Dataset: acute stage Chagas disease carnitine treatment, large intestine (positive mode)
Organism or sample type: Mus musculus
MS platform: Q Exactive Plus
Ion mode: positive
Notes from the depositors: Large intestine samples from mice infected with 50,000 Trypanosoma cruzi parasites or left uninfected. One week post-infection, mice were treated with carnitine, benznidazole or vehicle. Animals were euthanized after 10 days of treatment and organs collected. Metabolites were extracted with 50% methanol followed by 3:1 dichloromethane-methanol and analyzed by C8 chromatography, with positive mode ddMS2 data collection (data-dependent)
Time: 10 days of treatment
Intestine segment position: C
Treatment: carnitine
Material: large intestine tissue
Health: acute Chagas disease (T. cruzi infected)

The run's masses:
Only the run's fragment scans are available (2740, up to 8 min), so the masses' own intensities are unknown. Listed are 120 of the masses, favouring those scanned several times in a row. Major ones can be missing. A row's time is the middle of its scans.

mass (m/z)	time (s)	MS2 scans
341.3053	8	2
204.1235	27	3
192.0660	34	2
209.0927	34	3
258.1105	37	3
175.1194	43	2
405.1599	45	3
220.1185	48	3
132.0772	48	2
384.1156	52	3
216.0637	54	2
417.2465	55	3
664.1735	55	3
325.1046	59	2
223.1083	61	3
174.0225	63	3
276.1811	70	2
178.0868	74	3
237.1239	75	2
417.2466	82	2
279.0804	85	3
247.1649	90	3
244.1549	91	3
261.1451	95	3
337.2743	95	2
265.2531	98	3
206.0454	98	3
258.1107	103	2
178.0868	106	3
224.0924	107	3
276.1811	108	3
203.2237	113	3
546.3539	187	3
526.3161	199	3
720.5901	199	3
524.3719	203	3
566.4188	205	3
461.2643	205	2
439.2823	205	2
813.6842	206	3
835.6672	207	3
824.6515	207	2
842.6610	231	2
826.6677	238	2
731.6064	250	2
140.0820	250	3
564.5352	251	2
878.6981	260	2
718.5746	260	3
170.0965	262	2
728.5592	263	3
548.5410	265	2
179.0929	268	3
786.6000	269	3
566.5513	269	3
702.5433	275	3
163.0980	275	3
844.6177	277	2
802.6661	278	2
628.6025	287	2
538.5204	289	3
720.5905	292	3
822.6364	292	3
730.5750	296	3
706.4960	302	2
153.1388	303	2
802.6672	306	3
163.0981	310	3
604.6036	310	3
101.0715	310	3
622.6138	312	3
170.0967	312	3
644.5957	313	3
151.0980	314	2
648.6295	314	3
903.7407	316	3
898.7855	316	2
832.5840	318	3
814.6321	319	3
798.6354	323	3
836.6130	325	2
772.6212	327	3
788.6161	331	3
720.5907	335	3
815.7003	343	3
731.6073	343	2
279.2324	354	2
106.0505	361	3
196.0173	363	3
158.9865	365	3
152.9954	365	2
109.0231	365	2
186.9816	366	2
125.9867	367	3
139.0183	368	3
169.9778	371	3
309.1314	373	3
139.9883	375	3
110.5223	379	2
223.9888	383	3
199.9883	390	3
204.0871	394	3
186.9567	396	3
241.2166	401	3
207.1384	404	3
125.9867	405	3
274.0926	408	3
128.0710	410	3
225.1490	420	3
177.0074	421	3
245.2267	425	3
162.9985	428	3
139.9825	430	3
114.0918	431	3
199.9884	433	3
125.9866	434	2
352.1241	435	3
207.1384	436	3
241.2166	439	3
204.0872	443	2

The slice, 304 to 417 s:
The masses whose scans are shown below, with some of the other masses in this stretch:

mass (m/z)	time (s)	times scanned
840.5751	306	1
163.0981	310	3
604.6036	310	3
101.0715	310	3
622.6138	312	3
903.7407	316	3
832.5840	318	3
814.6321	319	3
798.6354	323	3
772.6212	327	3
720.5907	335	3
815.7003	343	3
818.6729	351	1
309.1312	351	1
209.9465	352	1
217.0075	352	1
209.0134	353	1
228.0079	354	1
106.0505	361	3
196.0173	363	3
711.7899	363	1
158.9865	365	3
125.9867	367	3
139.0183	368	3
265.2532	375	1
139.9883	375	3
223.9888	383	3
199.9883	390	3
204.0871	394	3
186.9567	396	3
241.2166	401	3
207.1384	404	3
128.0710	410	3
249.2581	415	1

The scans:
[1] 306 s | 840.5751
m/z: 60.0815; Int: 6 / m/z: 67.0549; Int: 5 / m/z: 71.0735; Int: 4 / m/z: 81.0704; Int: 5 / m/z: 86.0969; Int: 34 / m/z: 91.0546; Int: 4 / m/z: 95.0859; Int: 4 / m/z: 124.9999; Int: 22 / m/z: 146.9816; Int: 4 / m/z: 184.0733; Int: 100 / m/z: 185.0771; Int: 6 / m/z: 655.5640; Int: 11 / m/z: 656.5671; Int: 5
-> By mass alone: 86.0969 C5H12N+, 81.0704 C6H9+, 67.0549 C5H7+, 60.0815 C3H10N+. Formula: undetermined. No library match.

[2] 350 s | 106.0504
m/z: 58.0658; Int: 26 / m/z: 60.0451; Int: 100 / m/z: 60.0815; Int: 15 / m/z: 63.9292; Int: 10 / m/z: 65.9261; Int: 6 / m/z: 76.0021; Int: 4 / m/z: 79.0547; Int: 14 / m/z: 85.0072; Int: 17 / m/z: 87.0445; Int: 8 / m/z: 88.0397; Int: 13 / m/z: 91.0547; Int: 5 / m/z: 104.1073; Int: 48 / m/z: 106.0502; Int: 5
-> Tentatively SERINE, NC(CO)C(=O)O (C3H7NO3, [M+H]+).

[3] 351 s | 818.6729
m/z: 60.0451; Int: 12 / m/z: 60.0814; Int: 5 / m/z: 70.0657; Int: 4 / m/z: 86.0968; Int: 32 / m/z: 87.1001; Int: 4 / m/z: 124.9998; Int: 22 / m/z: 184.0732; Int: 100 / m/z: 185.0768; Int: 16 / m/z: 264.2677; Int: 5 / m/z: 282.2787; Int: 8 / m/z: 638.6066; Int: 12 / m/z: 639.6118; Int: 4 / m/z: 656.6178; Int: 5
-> By mass alone: 86.0968 C5H12N+, 60.0451 C2H6NO+. Formula: undetermined. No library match.

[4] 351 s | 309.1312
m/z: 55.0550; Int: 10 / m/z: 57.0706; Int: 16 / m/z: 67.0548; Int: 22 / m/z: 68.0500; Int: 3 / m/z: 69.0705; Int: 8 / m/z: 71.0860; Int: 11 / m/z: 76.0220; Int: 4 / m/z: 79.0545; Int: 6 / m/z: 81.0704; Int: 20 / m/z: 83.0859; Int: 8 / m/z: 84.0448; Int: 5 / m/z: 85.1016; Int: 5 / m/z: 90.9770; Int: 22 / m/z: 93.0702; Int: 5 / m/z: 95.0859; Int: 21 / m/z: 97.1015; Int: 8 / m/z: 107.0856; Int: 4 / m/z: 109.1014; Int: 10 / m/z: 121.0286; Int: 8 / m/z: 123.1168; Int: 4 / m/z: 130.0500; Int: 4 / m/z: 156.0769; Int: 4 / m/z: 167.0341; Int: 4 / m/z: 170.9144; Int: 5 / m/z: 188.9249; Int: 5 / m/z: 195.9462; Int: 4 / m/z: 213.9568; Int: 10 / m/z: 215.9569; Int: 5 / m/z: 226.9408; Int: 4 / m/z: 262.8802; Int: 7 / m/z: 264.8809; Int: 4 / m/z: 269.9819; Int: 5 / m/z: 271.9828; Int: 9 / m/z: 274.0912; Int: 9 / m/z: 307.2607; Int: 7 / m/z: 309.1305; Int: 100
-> Tentative composition C11H21N2O8+. The call may need more than this one scan. (p = 0.71).
Chance of each structure for C11H20N2O8 [M+H]+: NC(=O)CCC(NCC(=O)C(O)C(O)C(O)CO)C(=O)O: 0.30 | other: 0.70
Peaks: 309.1305: precursor | 167.0341: C8H7O4+ | 130.0500: C5H8NO3+ (C6H13NO5 lost) | 123.1168: C9H15+ (C2H6N2O8 lost) | 121.0286: C7H5O2+ | 109.1014: C8H13+ | 107.0856: C8H11+ | 97.1015: C7H13+ | 95.0859: C7H11+ | 93.0702: C7H9+ | 85.1016: C6H13+ | 84.0448: C4H6NO+ | 83.0859: C6H11+ | 81.0704: C6H9+ | 79.0545: C6H7+ | 71.0860: C5H11+ | 69.0705: C5H9+ | 68.0500: C4H6N+ | 67.0548: C5H7+ | 57.0706: C4H9+ | 55.0550: C4H7+

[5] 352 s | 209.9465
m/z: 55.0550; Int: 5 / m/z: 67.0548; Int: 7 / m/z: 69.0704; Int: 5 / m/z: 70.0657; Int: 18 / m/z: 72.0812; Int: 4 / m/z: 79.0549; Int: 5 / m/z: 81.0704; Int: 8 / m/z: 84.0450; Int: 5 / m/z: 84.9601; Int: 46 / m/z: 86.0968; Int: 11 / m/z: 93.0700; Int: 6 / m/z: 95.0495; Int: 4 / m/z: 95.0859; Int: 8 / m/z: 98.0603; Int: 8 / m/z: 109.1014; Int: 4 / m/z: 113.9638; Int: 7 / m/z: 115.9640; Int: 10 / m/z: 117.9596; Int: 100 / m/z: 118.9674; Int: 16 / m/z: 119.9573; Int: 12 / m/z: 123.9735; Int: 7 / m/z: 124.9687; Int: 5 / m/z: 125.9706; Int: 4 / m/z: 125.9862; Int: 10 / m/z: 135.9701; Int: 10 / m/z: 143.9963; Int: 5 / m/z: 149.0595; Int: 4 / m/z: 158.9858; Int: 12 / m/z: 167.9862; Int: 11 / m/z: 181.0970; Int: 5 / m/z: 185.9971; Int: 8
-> Formula: undetermined. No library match.

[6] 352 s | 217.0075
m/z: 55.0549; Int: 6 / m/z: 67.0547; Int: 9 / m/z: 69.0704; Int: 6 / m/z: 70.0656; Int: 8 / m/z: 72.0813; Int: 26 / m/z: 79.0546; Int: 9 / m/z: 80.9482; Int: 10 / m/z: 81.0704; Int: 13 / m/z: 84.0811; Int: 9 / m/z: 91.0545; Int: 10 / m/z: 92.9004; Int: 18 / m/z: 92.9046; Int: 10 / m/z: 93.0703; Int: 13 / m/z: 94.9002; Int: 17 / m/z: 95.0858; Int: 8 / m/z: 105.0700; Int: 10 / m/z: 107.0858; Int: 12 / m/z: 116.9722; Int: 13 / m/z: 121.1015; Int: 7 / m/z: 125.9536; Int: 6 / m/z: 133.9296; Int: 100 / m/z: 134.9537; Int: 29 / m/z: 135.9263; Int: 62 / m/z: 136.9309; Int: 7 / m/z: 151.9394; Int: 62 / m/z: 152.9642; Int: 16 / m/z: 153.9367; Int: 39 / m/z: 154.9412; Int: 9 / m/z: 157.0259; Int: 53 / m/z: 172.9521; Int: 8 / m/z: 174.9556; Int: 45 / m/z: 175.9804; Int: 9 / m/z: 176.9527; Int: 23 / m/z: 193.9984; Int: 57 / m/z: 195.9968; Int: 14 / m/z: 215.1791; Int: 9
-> Likely inorganic or metal-containing ion. This scan alone may not settle the call. (p = 0.78)

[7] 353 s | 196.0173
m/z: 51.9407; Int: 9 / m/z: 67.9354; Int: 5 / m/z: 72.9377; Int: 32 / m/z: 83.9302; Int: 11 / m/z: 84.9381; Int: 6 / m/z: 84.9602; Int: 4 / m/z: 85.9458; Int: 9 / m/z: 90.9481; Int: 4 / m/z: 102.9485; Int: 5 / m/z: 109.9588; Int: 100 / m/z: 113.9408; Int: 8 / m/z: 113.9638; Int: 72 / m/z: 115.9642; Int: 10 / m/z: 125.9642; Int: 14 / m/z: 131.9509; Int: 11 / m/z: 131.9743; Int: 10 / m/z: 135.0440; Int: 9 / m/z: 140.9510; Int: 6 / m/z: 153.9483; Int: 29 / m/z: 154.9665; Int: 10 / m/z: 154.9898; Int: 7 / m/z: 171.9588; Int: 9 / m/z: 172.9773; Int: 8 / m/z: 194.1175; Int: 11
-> Likely inorganic or metal-containing ion. (p = 0.80)

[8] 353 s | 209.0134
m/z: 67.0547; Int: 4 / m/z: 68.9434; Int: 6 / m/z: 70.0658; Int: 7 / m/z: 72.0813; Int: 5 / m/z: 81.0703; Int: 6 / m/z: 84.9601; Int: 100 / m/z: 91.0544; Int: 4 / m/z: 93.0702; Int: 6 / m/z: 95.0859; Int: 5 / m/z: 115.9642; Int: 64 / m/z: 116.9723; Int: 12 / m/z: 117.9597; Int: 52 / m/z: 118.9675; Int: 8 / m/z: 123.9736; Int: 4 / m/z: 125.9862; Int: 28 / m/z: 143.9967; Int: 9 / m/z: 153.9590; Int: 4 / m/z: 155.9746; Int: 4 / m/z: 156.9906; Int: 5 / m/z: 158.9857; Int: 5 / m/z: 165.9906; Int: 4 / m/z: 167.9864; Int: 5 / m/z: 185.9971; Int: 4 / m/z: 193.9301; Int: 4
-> Likely inorganic or metal-containing ion. (p = 0.80)

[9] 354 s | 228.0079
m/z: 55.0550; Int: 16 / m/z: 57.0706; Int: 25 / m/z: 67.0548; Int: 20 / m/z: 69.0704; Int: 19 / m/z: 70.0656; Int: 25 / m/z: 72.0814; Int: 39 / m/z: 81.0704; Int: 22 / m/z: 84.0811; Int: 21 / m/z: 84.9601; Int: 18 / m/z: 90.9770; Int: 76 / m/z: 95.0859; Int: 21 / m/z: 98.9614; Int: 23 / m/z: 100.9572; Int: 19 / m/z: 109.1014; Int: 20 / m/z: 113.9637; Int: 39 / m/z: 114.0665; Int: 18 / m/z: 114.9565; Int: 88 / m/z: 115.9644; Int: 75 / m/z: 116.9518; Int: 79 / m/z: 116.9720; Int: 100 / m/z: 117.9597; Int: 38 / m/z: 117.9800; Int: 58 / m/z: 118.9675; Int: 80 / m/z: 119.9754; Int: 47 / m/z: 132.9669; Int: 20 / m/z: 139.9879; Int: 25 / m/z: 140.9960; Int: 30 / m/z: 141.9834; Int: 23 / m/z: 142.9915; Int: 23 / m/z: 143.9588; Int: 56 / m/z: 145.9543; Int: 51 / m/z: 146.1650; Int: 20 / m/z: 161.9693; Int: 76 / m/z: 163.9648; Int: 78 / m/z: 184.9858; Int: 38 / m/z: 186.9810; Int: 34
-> Likely inorganic or metal-containing ion. (p = 0.80)

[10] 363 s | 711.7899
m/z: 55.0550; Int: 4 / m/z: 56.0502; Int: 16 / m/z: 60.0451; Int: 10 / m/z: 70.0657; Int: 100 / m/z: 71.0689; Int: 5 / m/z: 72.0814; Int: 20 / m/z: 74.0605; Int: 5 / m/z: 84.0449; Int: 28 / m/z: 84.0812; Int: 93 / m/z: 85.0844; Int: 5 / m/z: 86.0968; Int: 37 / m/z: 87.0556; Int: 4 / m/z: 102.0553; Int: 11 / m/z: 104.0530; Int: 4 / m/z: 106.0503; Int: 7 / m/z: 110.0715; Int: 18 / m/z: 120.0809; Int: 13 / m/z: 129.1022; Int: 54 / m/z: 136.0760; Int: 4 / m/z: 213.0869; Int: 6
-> By mass alone: 120.0809 C8H10N+, 110.0715 C5H8N3+, 106.0503 C3H8NO3+, 102.0553 C4H8NO2+, 86.0968 C5H12N+, 84.0812 C5H10N+, 84.0449 C4H6NO+, 74.0605 C3H8NO+, 72.0814 C4H10N+, 70.0657 C4H8N+, 60.0451 C2H6NO+, 56.0502 C3H6N+. Commonly read as 110.0715 (histidine immonium), 86.0968 (leucine or isoleucine immonium), 84.0812 (lysine or pipecolate immonium), though other structures fit. Formula: undetermined. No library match.

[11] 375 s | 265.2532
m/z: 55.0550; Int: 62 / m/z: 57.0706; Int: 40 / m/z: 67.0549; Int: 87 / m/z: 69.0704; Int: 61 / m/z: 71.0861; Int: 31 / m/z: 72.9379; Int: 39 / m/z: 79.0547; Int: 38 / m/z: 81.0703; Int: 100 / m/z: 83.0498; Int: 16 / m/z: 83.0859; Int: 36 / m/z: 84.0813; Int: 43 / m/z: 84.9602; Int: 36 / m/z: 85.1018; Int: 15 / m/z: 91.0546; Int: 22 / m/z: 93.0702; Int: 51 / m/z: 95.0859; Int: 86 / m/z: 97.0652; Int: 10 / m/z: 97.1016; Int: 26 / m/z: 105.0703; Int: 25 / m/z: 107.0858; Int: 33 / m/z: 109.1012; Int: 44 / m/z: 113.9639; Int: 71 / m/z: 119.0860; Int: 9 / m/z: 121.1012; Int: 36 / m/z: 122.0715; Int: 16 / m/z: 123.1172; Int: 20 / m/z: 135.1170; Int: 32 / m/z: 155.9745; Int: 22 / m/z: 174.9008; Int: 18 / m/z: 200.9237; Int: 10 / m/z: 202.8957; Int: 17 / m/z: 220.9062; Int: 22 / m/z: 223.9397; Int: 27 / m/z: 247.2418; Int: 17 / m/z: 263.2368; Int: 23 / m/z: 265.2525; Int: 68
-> By mass alone: 135.1170 C10H15+, 123.1172 C9H15+, 121.1012 C9H13+, 109.1012 C8H13+, 107.0858 C8H11+, 97.1016 C7H13+, 97.0652 C6H9O+, 95.0859 C7H11+, 93.0702 C7H9+, 85.1018 C6H13+, 83.0859 C6H11+, 83.0498 C5H7O+, 81.0703 C6H9+, 79.0547 C6H7+, 71.0861 C5H11+, 69.0704 C5H9+, 67.0549 C5H7+, 57.0706 C4H9+, 55.0550 C4H7+. Formula: undetermined. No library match.

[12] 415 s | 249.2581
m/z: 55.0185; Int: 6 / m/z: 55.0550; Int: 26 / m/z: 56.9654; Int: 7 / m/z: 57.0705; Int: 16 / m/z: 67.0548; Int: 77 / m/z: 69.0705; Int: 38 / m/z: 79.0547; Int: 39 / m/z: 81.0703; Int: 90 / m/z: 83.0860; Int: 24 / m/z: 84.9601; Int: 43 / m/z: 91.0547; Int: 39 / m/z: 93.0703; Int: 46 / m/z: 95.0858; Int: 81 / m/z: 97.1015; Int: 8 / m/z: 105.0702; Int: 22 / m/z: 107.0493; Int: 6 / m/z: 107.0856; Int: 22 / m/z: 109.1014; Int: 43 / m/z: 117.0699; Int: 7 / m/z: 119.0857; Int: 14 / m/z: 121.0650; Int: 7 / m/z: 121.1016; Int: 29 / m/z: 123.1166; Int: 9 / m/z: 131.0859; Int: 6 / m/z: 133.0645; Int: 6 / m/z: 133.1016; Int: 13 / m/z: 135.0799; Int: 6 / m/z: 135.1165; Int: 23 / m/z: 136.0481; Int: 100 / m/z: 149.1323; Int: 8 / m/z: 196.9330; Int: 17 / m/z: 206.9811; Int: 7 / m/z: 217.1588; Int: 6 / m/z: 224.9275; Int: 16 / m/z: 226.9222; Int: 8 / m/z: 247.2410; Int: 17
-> Composition C18H33+; not identified further. (p = 1.00).
Peaks: 149.1323: C11H17+ (C7H16 lost) | 135.1165: C10H15+ (C8H18 lost) | 123.1166: C9H15+ (C9H18 lost) | 121.1016: C9H13+ (C9H20 lost) | 109.1014: C8H13+ (C10H20 lost) | 107.0856: C8H11+ (C10H22 lost) | 97.1015: C7H13+ (C11H20 lost) | 95.0858: C7H11+ (C11H22 lost) | 93.0703: C7H9+ (C11H24 lost) | 83.0860: C6H11+ (C12H22 lost) | 81.0703: C6H9+ (C12H24 lost) | 79.0547: C6H7+ (C12H26 lost) | 69.0705: C5H9+ (C13H24 lost) | 67.0548: C5H7+ (C13H26 lost) | 57.0705: C4H9+ (C14H24 lost) | 55.0550: C4H7+ (C14H26 lost)

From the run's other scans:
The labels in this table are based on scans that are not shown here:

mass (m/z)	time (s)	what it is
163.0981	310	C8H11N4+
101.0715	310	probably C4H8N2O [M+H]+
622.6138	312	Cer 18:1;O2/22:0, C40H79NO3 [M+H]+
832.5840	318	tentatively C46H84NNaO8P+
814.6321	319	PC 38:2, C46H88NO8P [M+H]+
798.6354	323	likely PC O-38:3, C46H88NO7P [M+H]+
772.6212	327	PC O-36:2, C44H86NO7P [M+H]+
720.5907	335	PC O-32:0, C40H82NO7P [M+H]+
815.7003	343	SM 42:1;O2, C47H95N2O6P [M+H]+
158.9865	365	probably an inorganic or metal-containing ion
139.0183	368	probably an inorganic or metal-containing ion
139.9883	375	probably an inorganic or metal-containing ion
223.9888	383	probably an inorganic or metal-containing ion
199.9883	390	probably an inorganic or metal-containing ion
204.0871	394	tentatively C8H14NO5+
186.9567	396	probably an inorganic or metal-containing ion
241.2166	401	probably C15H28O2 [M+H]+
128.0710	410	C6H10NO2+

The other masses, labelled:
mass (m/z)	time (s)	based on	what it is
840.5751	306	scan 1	unlabelled
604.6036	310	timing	probably [M+H-H2O]+ of the molecule that gives 622.6138 (Cer 18:1;O2/22:0)
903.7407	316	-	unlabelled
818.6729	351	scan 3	unlabelled
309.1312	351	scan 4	tentatively C11H21N2O8+
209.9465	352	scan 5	unlabelled
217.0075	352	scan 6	probably an inorganic or metal-containing ion
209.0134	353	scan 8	probably an inorganic or metal-containing ion
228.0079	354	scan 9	probably an inorganic or metal-containing ion
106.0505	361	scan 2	tentatively SERINE, C3H7NO3 [M+H]+
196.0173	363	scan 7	probably an inorganic or metal-containing ion
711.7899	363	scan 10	unlabelled
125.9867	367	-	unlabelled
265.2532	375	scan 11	unlabelled
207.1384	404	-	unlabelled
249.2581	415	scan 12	C18H33+

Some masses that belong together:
- At 312 s, 2 masses probably come from one molecule, Cer 18:1;O2/22:0 (C40H79NO3): 622.6138 [M+H]+ and 604.6036 [M+H-H2O]+.